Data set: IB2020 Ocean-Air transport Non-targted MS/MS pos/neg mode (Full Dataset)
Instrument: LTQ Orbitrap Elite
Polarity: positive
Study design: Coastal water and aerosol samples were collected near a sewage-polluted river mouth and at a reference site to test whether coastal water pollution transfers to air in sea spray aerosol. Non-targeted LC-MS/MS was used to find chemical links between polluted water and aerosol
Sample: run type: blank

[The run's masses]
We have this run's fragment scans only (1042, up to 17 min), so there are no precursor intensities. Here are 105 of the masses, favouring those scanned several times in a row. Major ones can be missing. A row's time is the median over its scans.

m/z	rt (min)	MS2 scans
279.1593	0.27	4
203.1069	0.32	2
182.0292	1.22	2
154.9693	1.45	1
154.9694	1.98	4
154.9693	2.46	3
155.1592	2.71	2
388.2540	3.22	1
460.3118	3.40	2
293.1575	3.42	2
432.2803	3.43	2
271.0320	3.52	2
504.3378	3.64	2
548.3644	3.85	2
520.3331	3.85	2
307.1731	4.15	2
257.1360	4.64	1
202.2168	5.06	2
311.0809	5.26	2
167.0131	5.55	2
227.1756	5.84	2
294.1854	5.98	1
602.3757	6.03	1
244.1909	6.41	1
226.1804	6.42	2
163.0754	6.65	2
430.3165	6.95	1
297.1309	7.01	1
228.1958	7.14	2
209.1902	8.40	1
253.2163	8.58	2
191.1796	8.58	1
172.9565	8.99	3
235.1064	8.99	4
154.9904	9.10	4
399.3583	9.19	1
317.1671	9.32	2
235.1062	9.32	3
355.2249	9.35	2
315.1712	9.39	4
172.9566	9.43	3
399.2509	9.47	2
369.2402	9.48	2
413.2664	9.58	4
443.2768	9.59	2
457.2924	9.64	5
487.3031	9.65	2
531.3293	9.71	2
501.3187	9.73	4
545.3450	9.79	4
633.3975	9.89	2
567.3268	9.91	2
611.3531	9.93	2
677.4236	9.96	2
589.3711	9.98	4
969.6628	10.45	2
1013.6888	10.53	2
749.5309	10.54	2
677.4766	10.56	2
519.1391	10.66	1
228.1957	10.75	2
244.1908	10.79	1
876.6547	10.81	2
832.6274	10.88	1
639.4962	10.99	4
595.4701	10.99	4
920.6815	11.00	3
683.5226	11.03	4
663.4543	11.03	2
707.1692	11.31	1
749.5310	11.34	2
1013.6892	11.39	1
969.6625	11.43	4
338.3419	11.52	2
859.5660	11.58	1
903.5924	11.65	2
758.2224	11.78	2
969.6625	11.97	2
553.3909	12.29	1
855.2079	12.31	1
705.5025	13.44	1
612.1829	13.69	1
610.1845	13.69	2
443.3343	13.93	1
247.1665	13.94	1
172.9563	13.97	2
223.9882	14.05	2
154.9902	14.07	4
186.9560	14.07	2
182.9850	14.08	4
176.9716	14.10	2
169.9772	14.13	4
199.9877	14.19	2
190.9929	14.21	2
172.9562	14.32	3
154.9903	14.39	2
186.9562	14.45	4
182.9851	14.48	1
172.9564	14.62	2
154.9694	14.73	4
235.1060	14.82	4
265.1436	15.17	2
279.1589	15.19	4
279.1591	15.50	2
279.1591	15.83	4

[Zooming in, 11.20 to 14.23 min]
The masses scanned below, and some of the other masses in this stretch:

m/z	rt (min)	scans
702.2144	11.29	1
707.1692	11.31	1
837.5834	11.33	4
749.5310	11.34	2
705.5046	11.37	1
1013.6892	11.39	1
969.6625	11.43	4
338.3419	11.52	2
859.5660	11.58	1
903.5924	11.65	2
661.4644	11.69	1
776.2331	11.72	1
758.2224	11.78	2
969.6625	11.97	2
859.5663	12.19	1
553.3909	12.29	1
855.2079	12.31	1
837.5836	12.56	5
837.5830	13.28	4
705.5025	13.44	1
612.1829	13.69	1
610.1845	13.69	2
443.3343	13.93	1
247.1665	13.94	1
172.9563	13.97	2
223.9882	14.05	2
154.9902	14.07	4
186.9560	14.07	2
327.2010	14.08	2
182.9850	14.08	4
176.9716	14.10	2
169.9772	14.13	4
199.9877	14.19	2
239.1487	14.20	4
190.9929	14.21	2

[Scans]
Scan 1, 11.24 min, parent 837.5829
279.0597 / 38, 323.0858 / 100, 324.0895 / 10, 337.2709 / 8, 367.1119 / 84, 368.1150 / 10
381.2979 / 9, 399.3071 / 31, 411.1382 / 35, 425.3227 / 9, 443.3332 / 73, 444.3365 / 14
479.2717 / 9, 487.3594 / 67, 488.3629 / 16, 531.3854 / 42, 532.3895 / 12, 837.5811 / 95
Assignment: Ion formula probably C42H87NaO12P+. Estimated probability 0.54.
Possible structures for C42H87O12P [M+Na]+ (probability): CCCCCCCCCCCCCOCCOCCOCCOCCOP(=O)(O)OCCOCCOCCOCCOCCCCCCCCCCCCC (in silico) (10%) | CCCCCCCCCCCCCOCCOCCOCCOCCOCCOP(=O)(O)OCCOCCOCCOCCCCCCCCCCCCC (in silico) (3%) | other (87%)
Peak assignments: 279.0597: C8H17NaO7P+ | 323.0858: C10H21NaO8P+ | 367.1119: C12H25NaO9P+ | 381.2979: C23H41O4+ | 479.2717: C21H45NaO8P+ | 837.5811: C42H87NaO12P+ precursor

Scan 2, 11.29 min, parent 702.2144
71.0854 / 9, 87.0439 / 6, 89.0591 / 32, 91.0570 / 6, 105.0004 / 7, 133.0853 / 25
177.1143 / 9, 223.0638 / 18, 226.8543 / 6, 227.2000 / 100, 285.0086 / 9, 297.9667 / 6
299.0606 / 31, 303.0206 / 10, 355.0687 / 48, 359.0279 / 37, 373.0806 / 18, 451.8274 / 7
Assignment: Reads as siloxane background ion. A better scan would help confirm this. Estimated probability 0.93.

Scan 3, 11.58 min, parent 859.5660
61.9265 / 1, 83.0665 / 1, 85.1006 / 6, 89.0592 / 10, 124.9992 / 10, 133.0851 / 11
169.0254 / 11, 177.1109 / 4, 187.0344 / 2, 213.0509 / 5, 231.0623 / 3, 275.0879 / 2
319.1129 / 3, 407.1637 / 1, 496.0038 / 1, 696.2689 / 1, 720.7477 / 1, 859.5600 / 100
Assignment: Small ions: 89.0592 C4H9O2+, 85.1006 C6H13+. Possible markers: 89.0592 (polyethylene glycol unit).

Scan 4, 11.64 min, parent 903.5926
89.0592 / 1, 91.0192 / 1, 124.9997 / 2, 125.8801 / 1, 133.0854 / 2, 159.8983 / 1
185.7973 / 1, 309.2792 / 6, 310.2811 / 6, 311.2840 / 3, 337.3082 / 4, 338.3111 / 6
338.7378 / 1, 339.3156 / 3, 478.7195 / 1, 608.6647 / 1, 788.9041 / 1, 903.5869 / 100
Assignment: Small ions: 89.0592 C4H9O2+. Possible markers: 89.0592 (polyethylene glycol unit).

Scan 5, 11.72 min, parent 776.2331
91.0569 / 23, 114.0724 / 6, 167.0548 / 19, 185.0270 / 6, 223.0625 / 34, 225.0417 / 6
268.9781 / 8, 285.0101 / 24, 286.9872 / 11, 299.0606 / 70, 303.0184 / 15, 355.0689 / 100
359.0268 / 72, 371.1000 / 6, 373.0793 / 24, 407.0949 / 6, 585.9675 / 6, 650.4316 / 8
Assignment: Reads as siloxane background ion. Estimated probability 0.95.

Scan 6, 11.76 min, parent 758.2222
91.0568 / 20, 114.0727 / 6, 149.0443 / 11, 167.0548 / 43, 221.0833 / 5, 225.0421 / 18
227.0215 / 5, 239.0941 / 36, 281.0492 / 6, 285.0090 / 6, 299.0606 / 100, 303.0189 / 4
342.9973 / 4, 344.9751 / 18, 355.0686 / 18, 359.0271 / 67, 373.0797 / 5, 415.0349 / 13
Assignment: Reads as siloxane background ion. Estimated probability 0.95.

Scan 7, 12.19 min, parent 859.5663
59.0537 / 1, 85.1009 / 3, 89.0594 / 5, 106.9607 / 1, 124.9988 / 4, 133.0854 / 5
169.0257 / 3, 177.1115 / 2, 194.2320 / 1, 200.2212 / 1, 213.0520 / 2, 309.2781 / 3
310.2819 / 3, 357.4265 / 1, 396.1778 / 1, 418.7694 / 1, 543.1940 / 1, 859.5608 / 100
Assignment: Small ions: 89.0594 C4H9O2+, 85.1009 C6H13+. Possible markers: 89.0594 (polyethylene glycol unit).

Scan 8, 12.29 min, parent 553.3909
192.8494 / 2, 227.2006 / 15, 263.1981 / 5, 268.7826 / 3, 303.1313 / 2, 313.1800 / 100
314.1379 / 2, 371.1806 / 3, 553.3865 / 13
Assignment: Ion formula probably C30H58NaO5S+. A better scan would help confirm this. Estimated probability 0.69.
Possible structures for C30H58O5S [M+Na]+ (probability): Didodecyl 3,3'-sulphinylbispropionate, CCCCCCCCCCCCOC(=O)CC[S+]([O-])CCC(=O)OCCCCCCCCCCCC (24%) | other (76%)
Peak assignments: 263.1981: C15H28NaO2+ | 313.1800: C15H30NaO3S+ | 553.3865: C30H58NaO5S+ precursor

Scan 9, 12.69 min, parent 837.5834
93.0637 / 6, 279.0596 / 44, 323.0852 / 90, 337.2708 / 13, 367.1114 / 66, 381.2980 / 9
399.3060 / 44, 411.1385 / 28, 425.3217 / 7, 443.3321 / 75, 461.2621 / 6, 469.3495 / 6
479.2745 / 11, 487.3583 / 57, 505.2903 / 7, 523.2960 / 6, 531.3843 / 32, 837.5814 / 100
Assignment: Ion formula probably C42H87NaO12P+. Estimated probability 0.54.
Possible structures for C42H87O12P [M+Na]+ (probability): CCCCCCCCCCCCCOCCOCCOCCOCCOP(=O)(O)OCCOCCOCCOCCOCCCCCCCCCCCCC (in silico) (10%) | CCCCCCCCCCCCCOCCOCCOCCOCCOCCOP(=O)(O)OCCOCCOCCOCCCCCCCCCCCCC (in silico) (3%) | other (87%)
Peak assignments: 279.0596: C8H17NaO7P+ | 381.2980: C23H41O4+ | 399.3060: C21H44NaO5+ | 425.3217: C23H46NaO5+ | 443.3321: C23H48NaO6+ | 461.2621: C21H43NaO7P+ | 469.3495: C25H50NaO6+ | 487.3583: C25H52NaO7+ | 531.3843: C27H56NaO8+ | 837.5814: C42H87NaO12P+ precursor

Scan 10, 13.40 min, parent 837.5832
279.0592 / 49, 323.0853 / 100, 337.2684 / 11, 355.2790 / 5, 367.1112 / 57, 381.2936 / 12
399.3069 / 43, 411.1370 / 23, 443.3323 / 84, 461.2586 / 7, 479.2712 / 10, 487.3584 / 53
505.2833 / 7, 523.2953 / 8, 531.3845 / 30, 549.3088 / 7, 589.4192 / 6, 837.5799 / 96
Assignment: Ion formula probably C42H87NaO12P+. Estimated probability 0.54.
Possible structures for C42H87O12P [M+Na]+ (probability): CCCCCCCCCCCCCOCCOCCOCCOCCOP(=O)(O)OCCOCCOCCOCCOCCCCCCCCCCCCC (in silico) (10%) | CCCCCCCCCCCCCOCCOCCOCCOCCOCCOP(=O)(O)OCCOCCOCCOCCCCCCCCCCCCC (in silico) (3%) | other (87%)
Peak assignments: 279.0592: C8H17NaO7P+ | 337.2684: C19H38NaO3+ | 355.2790: C19H40NaO4+ | 399.3069: C21H44NaO5+ | 443.3323: C23H48NaO6+ | 479.2712: C21H45NaO8P+ | 487.3584: C25H52NaO7+ | 589.4192: C30H63NaO7P+ | 837.5799: C42H87NaO12P+ precursor

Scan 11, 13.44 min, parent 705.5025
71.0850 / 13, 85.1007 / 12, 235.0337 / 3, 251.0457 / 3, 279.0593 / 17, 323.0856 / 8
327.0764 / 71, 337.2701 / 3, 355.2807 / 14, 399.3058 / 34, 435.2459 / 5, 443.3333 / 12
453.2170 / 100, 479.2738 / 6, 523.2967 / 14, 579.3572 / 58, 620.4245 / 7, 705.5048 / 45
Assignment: Ion formula probably C45H70O4P+. A better scan would help confirm this. Estimated probability 0.71.
Possible structures for C45H69O4P [M+H]+ (probability): tris(4-nonylphenyl) phosphate, CCCCCCCCCc1ccc(OP(=O)(Oc2ccc(CCCCCCCCC)cc2)Oc2ccc(CCCCCCCCC)cc2)cc1 (5%) | tris(2-nonylphenyl) phosphate, CCCCCCCCCc1ccccc1OP(=O)(Oc1ccccc1CCCCCCCCC)Oc1ccccc1CCCCCCCCC (5%) | other (90%)
Peak assignments: 71.0850: C5H11+ | 85.1007: C6H13+ | 327.0764: C18H16O4P+ | 453.2170: C27H34O4P+ | 523.2967: C32H44O4P+ | 579.3572: C36H52O4P+ | 705.5048: C45H70O4P+ precursor

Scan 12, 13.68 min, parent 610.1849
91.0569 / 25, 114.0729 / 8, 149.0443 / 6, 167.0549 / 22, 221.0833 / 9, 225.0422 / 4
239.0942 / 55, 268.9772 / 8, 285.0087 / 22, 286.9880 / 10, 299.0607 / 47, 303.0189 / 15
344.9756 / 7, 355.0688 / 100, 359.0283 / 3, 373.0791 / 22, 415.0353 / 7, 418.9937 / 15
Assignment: Reads as siloxane background ion. Estimated probability 0.95.

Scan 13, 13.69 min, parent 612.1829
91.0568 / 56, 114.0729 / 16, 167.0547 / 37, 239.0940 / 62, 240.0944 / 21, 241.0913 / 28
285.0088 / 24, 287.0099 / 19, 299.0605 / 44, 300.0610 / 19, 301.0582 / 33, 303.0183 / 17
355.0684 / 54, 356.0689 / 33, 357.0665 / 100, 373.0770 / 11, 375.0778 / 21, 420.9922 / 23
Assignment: Unknown.

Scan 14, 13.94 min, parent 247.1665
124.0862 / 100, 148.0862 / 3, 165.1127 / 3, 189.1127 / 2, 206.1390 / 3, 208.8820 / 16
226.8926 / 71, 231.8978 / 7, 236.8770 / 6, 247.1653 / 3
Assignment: Reads as inorganic or metal-containing ion. A better scan would help confirm this. Estimated probability 0.78.

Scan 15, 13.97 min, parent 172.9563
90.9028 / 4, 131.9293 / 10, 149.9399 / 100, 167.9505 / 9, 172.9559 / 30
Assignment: Reads as inorganic or metal-containing ion. Estimated probability 0.80.

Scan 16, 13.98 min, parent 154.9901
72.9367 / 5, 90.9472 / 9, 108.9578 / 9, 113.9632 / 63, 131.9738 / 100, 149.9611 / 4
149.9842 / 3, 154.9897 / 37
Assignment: Reads as inorganic or metal-containing ion. Estimated probability 0.80.

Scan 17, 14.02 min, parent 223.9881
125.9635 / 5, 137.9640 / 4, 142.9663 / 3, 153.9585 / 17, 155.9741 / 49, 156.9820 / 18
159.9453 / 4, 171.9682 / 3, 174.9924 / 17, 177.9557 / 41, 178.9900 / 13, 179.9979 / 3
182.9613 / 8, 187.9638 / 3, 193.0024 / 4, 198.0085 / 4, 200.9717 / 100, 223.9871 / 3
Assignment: Reads as inorganic or metal-containing ion. Estimated probability 0.80.

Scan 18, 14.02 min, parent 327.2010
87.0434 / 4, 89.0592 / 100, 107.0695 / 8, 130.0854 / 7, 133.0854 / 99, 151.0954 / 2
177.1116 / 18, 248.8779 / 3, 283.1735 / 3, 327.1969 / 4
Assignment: [M+H]+ of C14H30O8; probably heptaethylene glycol, OCCOCCOCCOCCOCCOCCOCCO or a near isomer. Estimated probability 0.80.
Possible structures for C14H30O8 [M+H]+ (probability): heptaethylene glycol, OCCOCCOCCOCCOCCOCCOCCO (43%) | other (57%)
Peak assignments: 89.0592: C4H9O2+ | 107.0695: C4H11O3+ | 327.1969: C14H31O8+ precursor

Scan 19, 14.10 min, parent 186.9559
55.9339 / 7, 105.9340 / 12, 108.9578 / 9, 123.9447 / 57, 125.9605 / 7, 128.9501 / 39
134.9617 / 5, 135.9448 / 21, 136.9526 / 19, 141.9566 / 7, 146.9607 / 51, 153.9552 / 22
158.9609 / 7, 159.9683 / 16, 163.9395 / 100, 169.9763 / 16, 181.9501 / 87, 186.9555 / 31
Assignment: Reads as inorganic or metal-containing ion. Estimated probability 0.80.

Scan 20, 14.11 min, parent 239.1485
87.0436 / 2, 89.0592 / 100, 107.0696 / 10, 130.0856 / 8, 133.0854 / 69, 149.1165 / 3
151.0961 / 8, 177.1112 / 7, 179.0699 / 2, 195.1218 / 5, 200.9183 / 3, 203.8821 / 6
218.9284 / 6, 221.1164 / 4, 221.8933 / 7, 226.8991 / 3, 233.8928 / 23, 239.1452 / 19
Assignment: [M+H]+ of C10H22O6; probably pentaethylene glycol, OCCOCCOCCOCCOCCO or a near isomer. Estimated probability 0.79.
Possible structures for C10H22O6 [M+H]+ (probability): pentaethylene glycol, OCCOCCOCCOCCOCCO (43%) | other (57%)
Peak assignments: 89.0592: C4H9O2+ | 107.0696: C4H11O3+ | 151.0961: C6H15O4+ (loss of C4H8O2) | 195.1218: C8H19O5+ (loss of C2H4O) | 239.1452: C10H23O6+ precursor

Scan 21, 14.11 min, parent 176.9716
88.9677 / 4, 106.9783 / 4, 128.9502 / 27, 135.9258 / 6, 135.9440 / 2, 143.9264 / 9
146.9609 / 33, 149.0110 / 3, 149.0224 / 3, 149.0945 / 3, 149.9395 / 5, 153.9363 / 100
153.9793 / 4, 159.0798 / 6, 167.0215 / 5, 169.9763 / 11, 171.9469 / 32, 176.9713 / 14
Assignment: Reads as inorganic or metal-containing ion. Estimated probability 0.80.

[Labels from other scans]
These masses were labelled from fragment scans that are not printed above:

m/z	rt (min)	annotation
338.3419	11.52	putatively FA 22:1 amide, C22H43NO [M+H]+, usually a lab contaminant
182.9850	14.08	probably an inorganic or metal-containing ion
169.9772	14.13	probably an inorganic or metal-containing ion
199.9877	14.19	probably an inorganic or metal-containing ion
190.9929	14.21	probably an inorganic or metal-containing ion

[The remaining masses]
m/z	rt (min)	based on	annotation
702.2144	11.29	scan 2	probably a siloxane background ion
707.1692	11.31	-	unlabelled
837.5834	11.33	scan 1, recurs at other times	tentatively C42H87NaO12P+ (perhaps background, or a peak's tail)
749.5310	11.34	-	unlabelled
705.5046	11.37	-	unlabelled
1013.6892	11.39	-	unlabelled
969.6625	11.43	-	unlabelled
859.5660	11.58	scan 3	unlabelled
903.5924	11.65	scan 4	unlabelled
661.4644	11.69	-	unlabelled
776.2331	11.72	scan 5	probably a siloxane background ion
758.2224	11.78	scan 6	probably a siloxane background ion
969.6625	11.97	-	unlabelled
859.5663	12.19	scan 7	unlabelled
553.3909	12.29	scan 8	tentatively C30H58NaO5S+
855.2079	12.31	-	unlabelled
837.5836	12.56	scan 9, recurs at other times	tentatively C42H87NaO12P+ (perhaps background, or a peak's tail)
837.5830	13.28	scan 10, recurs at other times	tentatively C42H87NaO12P+ (perhaps background, or a peak's tail)
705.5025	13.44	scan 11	tentatively C45H70O4P+
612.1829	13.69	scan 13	unlabelled
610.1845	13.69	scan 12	probably a siloxane background ion
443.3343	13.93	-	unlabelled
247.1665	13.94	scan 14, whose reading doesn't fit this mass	unlabelled
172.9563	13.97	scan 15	probably an inorganic or metal-containing ion
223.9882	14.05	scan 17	probably an inorganic or metal-containing ion
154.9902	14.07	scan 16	probably an inorganic or metal-containing ion
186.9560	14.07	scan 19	probably an inorganic or metal-containing ion
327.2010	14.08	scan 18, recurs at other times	likely heptaethylene glycol or an isomer, C14H30O8 [M+H]+, usually a lab contaminant (perhaps background, or a peak's tail)
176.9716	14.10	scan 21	probably an inorganic or metal-containing ion
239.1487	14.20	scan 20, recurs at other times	likely pentaethylene glycol or an isomer, C10H22O6 [M+H]+, usually a lab contaminant (perhaps background, or a peak's tail)